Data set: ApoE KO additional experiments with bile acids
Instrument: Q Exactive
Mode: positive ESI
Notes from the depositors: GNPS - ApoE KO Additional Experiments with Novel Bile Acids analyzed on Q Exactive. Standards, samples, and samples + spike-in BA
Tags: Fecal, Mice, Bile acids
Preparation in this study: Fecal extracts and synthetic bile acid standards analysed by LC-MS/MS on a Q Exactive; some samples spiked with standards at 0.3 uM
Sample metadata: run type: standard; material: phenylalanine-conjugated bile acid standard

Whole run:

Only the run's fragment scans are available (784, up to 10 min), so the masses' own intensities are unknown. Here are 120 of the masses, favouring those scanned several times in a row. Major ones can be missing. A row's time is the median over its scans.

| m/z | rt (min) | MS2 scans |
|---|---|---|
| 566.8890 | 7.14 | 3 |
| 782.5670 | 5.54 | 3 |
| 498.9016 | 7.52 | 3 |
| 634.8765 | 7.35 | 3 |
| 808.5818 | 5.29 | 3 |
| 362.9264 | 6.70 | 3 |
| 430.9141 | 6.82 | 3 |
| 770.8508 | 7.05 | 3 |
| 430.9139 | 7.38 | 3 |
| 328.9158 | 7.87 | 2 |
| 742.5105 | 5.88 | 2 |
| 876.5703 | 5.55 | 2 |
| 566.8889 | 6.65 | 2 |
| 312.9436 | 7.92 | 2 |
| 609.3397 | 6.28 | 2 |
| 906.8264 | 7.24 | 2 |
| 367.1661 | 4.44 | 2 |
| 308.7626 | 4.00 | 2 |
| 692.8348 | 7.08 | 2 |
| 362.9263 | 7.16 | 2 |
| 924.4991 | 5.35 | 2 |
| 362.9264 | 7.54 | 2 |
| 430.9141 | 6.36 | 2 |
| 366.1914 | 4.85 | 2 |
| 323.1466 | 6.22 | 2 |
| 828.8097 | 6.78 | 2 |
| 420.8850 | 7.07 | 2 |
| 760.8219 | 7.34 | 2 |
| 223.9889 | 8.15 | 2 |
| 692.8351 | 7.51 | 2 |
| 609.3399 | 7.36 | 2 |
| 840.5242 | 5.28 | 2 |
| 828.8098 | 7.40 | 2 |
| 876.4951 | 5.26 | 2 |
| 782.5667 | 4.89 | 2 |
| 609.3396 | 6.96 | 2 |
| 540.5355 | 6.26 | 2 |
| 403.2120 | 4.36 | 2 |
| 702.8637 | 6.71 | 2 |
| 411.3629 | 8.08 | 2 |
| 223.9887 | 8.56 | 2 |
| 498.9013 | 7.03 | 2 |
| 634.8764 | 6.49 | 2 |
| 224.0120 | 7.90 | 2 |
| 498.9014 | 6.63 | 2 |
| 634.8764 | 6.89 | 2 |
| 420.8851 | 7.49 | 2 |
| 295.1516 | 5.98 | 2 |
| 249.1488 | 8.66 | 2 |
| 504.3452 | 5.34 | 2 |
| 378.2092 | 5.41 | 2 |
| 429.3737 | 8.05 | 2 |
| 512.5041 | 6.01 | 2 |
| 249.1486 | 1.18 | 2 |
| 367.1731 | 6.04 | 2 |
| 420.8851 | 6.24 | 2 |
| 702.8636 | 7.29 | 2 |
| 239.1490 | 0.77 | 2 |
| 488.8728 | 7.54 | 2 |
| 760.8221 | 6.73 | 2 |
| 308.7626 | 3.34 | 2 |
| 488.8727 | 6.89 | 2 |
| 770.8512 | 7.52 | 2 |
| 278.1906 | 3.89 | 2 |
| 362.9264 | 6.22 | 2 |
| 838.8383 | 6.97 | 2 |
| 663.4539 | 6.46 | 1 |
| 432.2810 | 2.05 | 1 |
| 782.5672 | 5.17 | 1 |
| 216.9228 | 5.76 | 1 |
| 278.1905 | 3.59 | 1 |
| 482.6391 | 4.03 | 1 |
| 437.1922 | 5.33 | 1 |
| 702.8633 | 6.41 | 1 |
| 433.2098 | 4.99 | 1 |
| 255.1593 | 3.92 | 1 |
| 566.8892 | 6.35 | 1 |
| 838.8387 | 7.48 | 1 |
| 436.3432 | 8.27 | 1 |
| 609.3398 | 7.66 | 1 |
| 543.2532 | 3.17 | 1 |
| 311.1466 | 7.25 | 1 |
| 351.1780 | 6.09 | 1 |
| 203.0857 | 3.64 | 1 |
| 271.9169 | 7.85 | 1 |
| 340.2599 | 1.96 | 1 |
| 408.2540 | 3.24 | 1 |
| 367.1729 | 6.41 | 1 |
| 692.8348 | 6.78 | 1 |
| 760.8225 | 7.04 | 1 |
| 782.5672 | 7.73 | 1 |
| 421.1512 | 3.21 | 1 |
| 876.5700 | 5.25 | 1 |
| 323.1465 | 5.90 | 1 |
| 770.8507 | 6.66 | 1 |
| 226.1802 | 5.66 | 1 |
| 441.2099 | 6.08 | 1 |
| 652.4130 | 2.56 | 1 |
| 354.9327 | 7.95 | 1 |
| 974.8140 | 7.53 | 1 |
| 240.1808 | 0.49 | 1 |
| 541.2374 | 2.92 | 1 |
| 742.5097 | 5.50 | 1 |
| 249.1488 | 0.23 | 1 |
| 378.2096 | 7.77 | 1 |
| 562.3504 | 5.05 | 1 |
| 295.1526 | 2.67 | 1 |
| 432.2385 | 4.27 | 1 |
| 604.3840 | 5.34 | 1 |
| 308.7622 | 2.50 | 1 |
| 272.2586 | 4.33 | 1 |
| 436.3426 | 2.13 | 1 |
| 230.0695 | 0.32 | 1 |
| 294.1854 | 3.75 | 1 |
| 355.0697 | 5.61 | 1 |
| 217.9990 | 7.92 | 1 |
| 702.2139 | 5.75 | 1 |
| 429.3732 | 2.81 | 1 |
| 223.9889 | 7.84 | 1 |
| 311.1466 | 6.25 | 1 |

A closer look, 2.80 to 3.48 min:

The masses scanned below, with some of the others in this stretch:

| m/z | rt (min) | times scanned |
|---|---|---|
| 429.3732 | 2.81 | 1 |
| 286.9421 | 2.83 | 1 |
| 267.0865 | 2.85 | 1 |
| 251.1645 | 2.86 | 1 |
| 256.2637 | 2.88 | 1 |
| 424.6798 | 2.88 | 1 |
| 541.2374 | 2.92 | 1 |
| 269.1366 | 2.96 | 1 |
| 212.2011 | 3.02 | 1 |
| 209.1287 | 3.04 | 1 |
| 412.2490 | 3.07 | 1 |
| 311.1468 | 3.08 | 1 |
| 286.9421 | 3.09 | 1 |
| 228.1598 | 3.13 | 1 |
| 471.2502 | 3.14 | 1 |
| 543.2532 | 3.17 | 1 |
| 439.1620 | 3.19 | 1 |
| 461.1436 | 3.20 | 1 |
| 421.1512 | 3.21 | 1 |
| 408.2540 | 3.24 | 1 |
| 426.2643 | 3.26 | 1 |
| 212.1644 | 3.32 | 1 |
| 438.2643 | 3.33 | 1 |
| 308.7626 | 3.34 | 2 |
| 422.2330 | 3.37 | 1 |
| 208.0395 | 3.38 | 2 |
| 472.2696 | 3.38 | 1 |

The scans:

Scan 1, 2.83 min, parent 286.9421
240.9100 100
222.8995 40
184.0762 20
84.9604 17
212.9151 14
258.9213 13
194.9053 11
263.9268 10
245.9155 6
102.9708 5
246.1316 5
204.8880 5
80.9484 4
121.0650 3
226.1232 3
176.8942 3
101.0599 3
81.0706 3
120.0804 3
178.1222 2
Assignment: Likely inorganic or metal-containing ion.

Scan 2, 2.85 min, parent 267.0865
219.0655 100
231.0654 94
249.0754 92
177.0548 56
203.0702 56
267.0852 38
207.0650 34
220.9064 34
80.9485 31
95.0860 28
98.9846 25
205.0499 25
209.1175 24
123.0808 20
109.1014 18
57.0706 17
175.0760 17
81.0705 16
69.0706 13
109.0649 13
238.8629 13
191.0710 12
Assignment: Ion C13H15O6+, likely [M+H]+ of C13H14O6; structure open.
Ranked candidates for C13H14O6 [M+H]+: Lunatinin B, Cc1c(O)cc2cc(CC(O)CO)oc(=O)c2c1O: 6% | 4S,3aS,9aR-3a,9a-deoxy-3a Hydroxy-1-dehydroxyarthrinone, COc1cc(O)c2c(c1)C(O)C1(O)COCC1C2=O: 5% | Diaportinol, COc1cc(O)c2c(=O)oc(CC(O)CO)cc2c1: 4% | none of these: 85%
Fragment ions: 57.0706 = C4H9+ | 69.0706 = C5H9+ (loss of C8H6O6) | 81.0705 = C6H9+ (loss of C7H6O6) | 95.0860 = C7H11+ (loss of C6H4O6) | 109.0649 = C7H9O+ (loss of C6H6O5) | 123.0808 = C8H11O+ (loss of C5H4O5) | 175.0760 = C11H11O2+ (loss of C2H4O4) | 177.0548 = C10H9O3+ (loss of C3H6O3) | 191.0710 = C11H11O3+ (loss of C2H4O3) | 203.0702 = C12H11O3+ (loss of CH2O2 + H2O) | 205.0499 = C11H9O4+ (loss of C2H6O2) | 207.0650 = C11H11O4+ (loss of C2H4O2) | 219.0655 = C12H11O4+ (loss of CH4O2) | 231.0654 = C13H11O4+ (loss of 2 H2O) | 267.0852 = precursor

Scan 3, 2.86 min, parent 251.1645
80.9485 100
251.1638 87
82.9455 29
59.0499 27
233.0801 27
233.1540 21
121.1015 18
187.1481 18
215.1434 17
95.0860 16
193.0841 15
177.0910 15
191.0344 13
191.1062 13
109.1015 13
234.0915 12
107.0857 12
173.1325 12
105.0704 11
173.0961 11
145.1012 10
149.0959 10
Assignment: Ion C15H23O3+, likely [M+H]+ of C15H22O3; structure open.

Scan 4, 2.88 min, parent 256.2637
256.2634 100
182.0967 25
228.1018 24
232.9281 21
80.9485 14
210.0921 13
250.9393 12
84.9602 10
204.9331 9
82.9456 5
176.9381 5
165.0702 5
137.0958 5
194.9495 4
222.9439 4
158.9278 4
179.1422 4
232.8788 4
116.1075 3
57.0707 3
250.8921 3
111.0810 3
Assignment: Tentative composition C16H34NO+. This spectrum alone may not be enough to confirm it. Some main peaks are unassigned, so the spectrum may be mixed.

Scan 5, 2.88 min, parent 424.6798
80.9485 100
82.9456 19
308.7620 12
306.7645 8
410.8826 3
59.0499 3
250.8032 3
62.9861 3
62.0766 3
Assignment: Likely inorganic or metal-containing ion.

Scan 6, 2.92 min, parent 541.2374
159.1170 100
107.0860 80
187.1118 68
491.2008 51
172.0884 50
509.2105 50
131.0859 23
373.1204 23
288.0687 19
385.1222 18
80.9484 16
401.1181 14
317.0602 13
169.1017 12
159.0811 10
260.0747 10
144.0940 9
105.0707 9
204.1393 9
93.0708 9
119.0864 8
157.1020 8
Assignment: Ion C29H37N2O6S+, likely [M+H]+ of C29H36N2O6S; structure open.
Fragment ions: 93.0708 = C7H9+ | 105.0707 = C8H9+ | 107.0860 = C8H11+ | 119.0864 = C9H11+ | 131.0859 = C10H11+ | 157.1020 = C12H13+ | 159.0811 = C11H11O+ | 159.1170 = C12H15+ | 169.1017 = C13H13+ | 172.0884 = C12H12O+• | 187.1118 = C13H15O+ | 204.1393 = C13H18NO+ | 260.0747 = C14H14NO2S+ | 317.0602 = C15H13N2O4S+ | 385.1222 = C20H21N2O4S+ (loss of C9H16O2) | 401.1181 = C20H21N2O5S+ (loss of C9H16O) | 491.2008 = C28H31N2O4S+ | 509.2105 = C28H33N2O5S+ (loss of CH4O)

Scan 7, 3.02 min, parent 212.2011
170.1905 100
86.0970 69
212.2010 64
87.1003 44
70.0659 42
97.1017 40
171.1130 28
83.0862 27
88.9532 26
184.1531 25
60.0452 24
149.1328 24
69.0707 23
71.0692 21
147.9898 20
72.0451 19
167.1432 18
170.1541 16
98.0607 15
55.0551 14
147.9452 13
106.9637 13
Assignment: Ion C13H26NO+, likely [M+H]+ of C13H25NO; structure open.
Ranked candidates for C13H25NO [M+H]+: N-undec-10-enylacetamide, C=CCCCCCCCCCNC(C)=O: 43% | none of these: 57%
Fragment ions: 55.0551 = C4H7+ (loss of C9H19NO) | 60.0452 = C2H6NO+ (loss of C11H20) | 69.0707 = C5H9+ (loss of C8H17NO) | 70.0659 = C4H8N+ (loss of C9H18O) | 72.0451 = C3H6NO+ (loss of C10H20) | 83.0862 = C6H11+ (loss of C7H15NO) | 86.0970 = C5H12N+ (loss of C8H14O) | 97.1017 = C7H13+ (loss of C6H13NO) | 98.0607 = C5H8NO+ (loss of C8H18) | 149.1328 = C11H17+ | 167.1432 = C11H19O+ (loss of C2H7N) | 170.1541 = C10H20NO+ (loss of C3H6) | 170.1905 = C11H24N+ (loss of C2H2O) | 212.2010 = precursor

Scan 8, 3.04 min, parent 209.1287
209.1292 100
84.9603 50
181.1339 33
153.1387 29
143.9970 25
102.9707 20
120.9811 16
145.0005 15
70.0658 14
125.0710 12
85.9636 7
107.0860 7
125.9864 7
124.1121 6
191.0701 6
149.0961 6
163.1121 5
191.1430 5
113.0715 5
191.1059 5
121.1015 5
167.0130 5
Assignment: Tentative composition C11H17N2O2+. This spectrum alone may not be enough to confirm it.

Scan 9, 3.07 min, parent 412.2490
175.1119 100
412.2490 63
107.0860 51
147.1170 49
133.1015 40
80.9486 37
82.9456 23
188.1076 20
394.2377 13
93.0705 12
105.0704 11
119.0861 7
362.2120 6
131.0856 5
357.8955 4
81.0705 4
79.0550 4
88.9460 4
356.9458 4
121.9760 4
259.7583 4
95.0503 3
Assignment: Composition C25H34NO4+; not identified further.
Fragment ions: 79.0550 = C6H7+ | 81.0705 = C6H9+ | 93.0705 = C7H9+ | 105.0704 = C8H9+ | 107.0860 = C8H11+ | 119.0861 = C9H11+ | 131.0856 = C10H11+ | 133.1015 = C10H13+ | 147.1170 = C11H15+ | 175.1119 = C12H15O+ | 188.1076 = C12H14NO+ | 362.2120 = C24H28NO2+ | 394.2377 = C25H32NO3+ (loss of H2O) | 412.2490 = precursor

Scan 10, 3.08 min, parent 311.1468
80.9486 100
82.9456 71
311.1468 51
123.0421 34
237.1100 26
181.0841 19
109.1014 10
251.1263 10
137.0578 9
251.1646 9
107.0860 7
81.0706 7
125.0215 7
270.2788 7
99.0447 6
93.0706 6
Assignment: Tentative composition C14H24NaO6+. This spectrum alone may not be enough to confirm it. Some main peaks are unassigned, so the spectrum may be mixed.

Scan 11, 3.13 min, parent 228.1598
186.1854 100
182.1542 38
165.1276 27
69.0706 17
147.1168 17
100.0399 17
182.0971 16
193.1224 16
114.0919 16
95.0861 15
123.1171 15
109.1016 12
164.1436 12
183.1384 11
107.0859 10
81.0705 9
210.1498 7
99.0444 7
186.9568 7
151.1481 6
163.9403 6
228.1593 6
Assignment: Composition C12H22NO3+; not identified further.
Ranked candidates for C12H21NO3 [M+H]+: CCCCCC=CCCCNC(=O)C(=O)O (in silico): 13% | none of these: 87%
Fragment ions: 69.0706 = C5H9+ (loss of C7H13NO3) | 81.0705 = C6H9+ (loss of C6H13NO3) | 95.0861 = C7H11+ (loss of C5H11NO3) | 99.0444 = C5H7O2+ (loss of C7H15NO) | 100.0399 = C4H6NO2+ (loss of C8H16O) | 107.0859 = C8H11+ (loss of C4H11NO3) | 109.1016 = C8H13+ (loss of C4H9NO3) | 114.0919 = C6H12NO+ (loss of C6H10O2) | 123.1171 = C9H15+ (loss of C3H7NO3) | 147.1168 = C11H15+ | 151.1481 = C11H19+ (loss of CH3NO3) | 164.1436 = C11H18N+ (loss of CH2O2 + H2O) | 165.1276 = C11H17O+ (loss of CH5NO2) | 182.1542 = C11H20NO+ (loss of CH2O2) | 183.1384 = C11H19O2+ (loss of CH3NO) | 193.1224 = C12H17O2+ (loss of H2O + NH3) | 210.1498 = C12H20NO2+ (loss of H2O) | 228.1593 = precursor

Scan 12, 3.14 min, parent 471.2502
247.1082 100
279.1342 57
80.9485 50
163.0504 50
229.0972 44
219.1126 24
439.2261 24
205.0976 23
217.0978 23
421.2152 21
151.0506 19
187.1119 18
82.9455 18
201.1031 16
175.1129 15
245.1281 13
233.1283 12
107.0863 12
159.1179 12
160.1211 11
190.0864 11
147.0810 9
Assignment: Precursor loses CH4O to 439.2261. Low-mass fragments fit 107.0863 C8H11+. No formula scored well. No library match.

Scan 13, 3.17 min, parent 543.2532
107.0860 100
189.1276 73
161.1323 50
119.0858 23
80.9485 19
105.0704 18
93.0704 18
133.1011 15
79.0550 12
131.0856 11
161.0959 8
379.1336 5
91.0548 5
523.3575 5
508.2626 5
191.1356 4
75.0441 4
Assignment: Low-mass fragments fit 133.1011 C10H13+, 131.0856 C10H11+, 119.0858 C9H11+, 107.0860 C8H11+, 105.0704 C8H9+, 93.0704 C7H9+, 91.0548 C7H7+, 79.0550 C6H7+. No formula scored well. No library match.

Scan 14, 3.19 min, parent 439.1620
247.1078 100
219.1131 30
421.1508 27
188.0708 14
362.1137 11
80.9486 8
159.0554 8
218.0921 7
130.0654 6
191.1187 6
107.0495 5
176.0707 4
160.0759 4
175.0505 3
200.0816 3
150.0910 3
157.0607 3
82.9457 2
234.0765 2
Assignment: Tentatively O-thaxtomin A, CN1C(=O)C(O)(Cc2ccccc2O)N(C)C(=O)C1Cc1c[nH]c2cccc([N+](=O)[O-])c12 or a related isomer (C22H22N4O6, [M+H]+).
Fragment ions: 107.0495 = C7H7O+ | 130.0654 = C9H8N+ | 159.0554 = C9H7N2O+ | 176.0707 = C10H10NO2+ | 188.0708 = C11H10NO2+ | 191.1187 = C11H15N2O+ | 218.0921 = C11H12N3O2+ | 219.1131 = C12H15N2O2+ | 247.1078 = C13H15N2O3+ (loss of C9H8N2O3) | 362.1137 = C20H16N3O4+ (loss of C2H7NO2) | 421.1508 = C22H21N4O5+ (loss of H2O)

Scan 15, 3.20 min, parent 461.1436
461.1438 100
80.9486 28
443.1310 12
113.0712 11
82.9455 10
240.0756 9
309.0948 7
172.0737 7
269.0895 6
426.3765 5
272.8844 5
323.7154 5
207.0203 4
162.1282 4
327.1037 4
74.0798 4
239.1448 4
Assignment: Comes out with scan 14, and together they fit one molecule, C22H22N4O6, as [M+H]+ there and [M+Na]+ here. That would make the ion C22H22N4NaO6+.

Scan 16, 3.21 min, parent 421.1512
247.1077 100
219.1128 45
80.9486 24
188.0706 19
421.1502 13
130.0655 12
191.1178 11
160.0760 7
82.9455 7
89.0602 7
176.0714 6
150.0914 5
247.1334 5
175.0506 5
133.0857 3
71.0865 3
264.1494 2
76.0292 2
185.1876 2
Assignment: Elutes with scan 14, and the two masses fit one molecule, C22H22N4O6, as [M+H]+ there and [M+H-H2O]+ here. Without that clue: [M+H]+ of C22H20N4O5; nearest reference [N+](=O)([O-])c1cccc2[nH]cc(CC3C(=O)N(C)C(=Cc4cccc(O)c4)C(=O)N3C)c12, or a close isomer.
Fragment ions: 130.0655 = C9H8N+ | 150.0914 = C9H12NO+ | 160.0760 = C10H10NO+ | 175.0506 = C9H7N2O2+ | 176.0714 = C10H10NO2+ | 188.0706 = C11H10NO2+ | 191.1178 = C11H15N2O+ | 219.1128 = C12H15N2O2+ | 247.1077 = C13H15N2O3+ (loss of C9H6N2O2) | 421.1502 = precursor

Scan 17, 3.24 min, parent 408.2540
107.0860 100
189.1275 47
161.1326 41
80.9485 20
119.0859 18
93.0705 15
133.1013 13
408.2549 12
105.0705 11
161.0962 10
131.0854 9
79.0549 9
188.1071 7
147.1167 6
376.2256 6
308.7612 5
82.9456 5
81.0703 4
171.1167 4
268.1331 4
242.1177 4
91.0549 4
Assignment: Composition C26H34NO3+; not identified further.
Fragment ions: 79.0549 = C6H7+ | 81.0703 = C6H9+ | 93.0705 = C7H9+ | 105.0705 = C8H9+ | 107.0860 = C8H11+ | 119.0859 = C9H11+ | 131.0854 = C10H11+ | 133.1013 = C10H13+ | 147.1167 = C11H15+ | 161.0962 = C11H13O+ | 161.1326 = C12H17+ | 188.1071 = C12H14NO+ | 189.1275 = C13H17O+ | 408.2549 = precursor

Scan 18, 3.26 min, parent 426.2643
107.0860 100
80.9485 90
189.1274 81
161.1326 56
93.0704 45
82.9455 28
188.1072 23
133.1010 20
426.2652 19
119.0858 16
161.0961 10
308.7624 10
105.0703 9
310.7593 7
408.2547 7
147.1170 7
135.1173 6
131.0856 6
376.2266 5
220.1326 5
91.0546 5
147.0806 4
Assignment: Tentative composition C26H36NO4+. This ion alone may not settle the call.
Fragment ions: 91.0546 = C7H7+ | 93.0704 = C7H9+ | 105.0703 = C8H9+ | 107.0860 = C8H11+ | 119.0858 = C9H11+ | 131.0856 = C10H11+ | 133.1010 = C10H13+ | 135.1173 = C10H15+ | 147.0806 = C10H11O+ | 147.1170 = C11H15+ | 161.0961 = C11H13O+ | 161.1326 = C12H17+ | 188.1072 = C12H14NO+ | 189.1274 = C13H17O+ | 408.2547 = C26H34NO3+ (loss of H2O) | 426.2652 = precursor

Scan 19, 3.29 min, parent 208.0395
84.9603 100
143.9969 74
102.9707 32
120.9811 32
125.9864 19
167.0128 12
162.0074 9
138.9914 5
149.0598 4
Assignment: Likely calcium adduct ion: CaC7H10N3O2+.

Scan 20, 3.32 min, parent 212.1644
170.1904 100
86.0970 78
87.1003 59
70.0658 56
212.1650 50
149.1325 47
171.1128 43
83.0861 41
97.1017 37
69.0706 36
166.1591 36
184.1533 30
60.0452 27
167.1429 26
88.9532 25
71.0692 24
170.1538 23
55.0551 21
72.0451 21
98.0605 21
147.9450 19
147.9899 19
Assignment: Tentative composition C12H22NO2+.
Ranked candidates for C12H21NO2 [M+H]+: undecanoyl isocyanate, CCCCCCCCCCC(=O)N=C=O: 32% | azacyclotridecane-2,13-dione, O=C1CCCCCCCCCCC(=O)N1: 3% | none of these: 65%
Fragment ions: 55.0551 = C4H7+ (loss of C8H15NO2) | 60.0452 = C2H6NO+ (loss of C10H16O) | 69.0706 = C5H9+ (loss of C7H13NO2) | 70.0658 = C4H8N+ (loss of C8H14O2) | 72.0451 = C3H6NO+ (loss of C9H16O) | 83.0861 = C6H11+ (loss of C6H11NO2) | 86.0970 = C5H12N+ (loss of C7H10O2) | 97.1017 = C7H13+ (loss of C5H9NO2) | 98.0605 = C5H8NO+ (loss of C7H14O) | 149.1325 = C11H17+ (loss of CH5NO2) | 166.1591 = C11H20N+ (loss of CH2O2) | 167.1429 = C11H19O+ (loss of CH3NO) | 170.1538 = C10H20NO+ (loss of C2H2O) | 212.1650 = precursor

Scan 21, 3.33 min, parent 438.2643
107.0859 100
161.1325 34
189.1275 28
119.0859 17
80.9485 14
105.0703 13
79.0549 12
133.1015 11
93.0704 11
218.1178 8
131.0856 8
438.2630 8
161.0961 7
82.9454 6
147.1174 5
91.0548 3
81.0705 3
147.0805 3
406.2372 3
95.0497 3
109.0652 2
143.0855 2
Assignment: Tentative composition C27H36NO4+.
Fragment ions: 79.0549 = C6H7+ | 93.0704 = C7H9+ | 105.0703 = C8H9+ | 107.0859 = C8H11+ | 119.0859 = C9H11+ | 131.0856 = C10H11+ | 133.1015 = C10H13+ | 147.1174 = C11H15+ | 161.0961 = C11H13O+ | 161.1325 = C12H17+ | 189.1275 = C13H17O+ | 218.1178 = C13H16NO2+ | 438.2630 = precursor

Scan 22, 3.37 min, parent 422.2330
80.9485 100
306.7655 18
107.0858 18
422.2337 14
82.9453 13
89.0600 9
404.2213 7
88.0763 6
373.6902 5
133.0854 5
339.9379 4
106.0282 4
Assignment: Low-mass fragments fit 107.0858 C8H11+, 89.0600 C4H9O2+, 88.0763 C4H10NO+. No formula scored well. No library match.

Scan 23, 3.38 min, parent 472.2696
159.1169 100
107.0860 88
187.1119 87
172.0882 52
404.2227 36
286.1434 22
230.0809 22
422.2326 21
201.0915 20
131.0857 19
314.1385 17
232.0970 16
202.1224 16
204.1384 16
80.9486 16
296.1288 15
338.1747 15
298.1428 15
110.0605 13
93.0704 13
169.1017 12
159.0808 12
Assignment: Composition C27H38NO6+; not identified further.
Fragment ions: 93.0704 = C7H9+ | 107.0860 = C8H11+ | 110.0605 = C6H8NO+ | 131.0857 = C10H11+ | 159.0808 = C11H11O+ | 159.1169 = C12H15+ | 169.1017 = C13H13+ | 172.0882 = C12H12O+• | 187.1119 = C13H15O+ | 201.0915 = C13H13O2+ | 202.1224 = C13H16NO+ | 204.1384 = C13H18NO+ | 230.0809 = C13H12NO3+ | 232.0970 = C13H14NO3+ | 296.1288 = C18H18NO3+ (loss of C9H20O3) | 298.1428 = C15H22O6+• | 314.1385 = C18H20NO4+ (loss of C9H18O2) | 404.2227 = C26H30NO3+ | 422.2326 = C26H32NO4+

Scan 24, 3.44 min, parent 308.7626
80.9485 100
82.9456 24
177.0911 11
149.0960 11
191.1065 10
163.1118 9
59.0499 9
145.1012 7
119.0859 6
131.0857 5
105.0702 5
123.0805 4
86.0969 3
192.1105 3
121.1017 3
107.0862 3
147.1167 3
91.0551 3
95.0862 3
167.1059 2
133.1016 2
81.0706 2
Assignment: Likely inorganic or metal-containing ion. This scan alone may not settle the call.

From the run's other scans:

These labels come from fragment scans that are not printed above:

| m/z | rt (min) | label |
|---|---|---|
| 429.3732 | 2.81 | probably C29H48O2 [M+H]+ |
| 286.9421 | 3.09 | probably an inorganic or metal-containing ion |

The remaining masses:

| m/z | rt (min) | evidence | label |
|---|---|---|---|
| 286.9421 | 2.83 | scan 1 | probably an inorganic or metal-containing ion |
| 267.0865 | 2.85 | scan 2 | probably C13H14O6 [M+H]+ |
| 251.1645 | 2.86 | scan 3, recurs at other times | probably C15H22O3 [M+H]+ (perhaps background, or a peak's tail) |
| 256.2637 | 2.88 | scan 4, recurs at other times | tentatively C16H34NO+ (the spectrum may be mixed) (perhaps background, or a peak's tail) |
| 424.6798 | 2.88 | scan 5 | probably an inorganic or metal-containing ion |
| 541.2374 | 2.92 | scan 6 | probably C29H36N2O6S [M+H]+ |
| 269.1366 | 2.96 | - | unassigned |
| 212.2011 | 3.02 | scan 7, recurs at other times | probably C13H25NO [M+H]+ (perhaps background, or a peak's tail) |
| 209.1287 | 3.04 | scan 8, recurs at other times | tentatively C11H17N2O2+ (perhaps background, or a peak's tail) |
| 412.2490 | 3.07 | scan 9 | C25H34NO4+ |
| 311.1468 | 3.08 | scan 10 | tentatively C14H24NaO6+ (the spectrum may be mixed) |
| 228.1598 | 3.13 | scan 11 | C12H22NO3+ |
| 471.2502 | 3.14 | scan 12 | unassigned |
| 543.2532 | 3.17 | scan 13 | unassigned |
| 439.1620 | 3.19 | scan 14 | tentatively O-thaxtomin A or an isomer, C22H22N4O6 [M+H]+ |
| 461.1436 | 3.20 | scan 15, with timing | probably [M+Na]+ of the molecule that gives 439.1620 (tentatively O-thaxtomin A or an isomer) |
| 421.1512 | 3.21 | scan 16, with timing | tentatively CN1C(=O)C(Cc2c[nH]c3cccc([N+](=O)[O-])c23)N(C)C(=O)C1=Cc1cccc(O)c1 or an isomer, C22H20N4O5 [M+H]+, though it may just be [M+H-H2O]+ of the molecule that gives 439.1620 (tentatively O-thaxtomin A or an isomer) |
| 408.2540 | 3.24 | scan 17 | C26H34NO3+ |
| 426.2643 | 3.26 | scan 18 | tentatively C26H36NO4+ |
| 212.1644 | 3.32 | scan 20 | tentatively C12H22NO2+ |
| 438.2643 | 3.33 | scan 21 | tentatively C27H36NO4+ |
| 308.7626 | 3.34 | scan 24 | probably an inorganic or metal-containing ion |
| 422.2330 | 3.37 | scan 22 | unassigned |
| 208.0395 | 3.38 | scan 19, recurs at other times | probably a calcium adduct ion (perhaps background, or a peak's tail) |
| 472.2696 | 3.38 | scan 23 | C27H38NO6+ |

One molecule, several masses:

- At 3.19 min, 2 masses probably come from one molecule, tentatively O-thaxtomin A or an isomer (C22H22N4O6): 439.1620 [M+H]+ and 461.1436 [M+Na]+.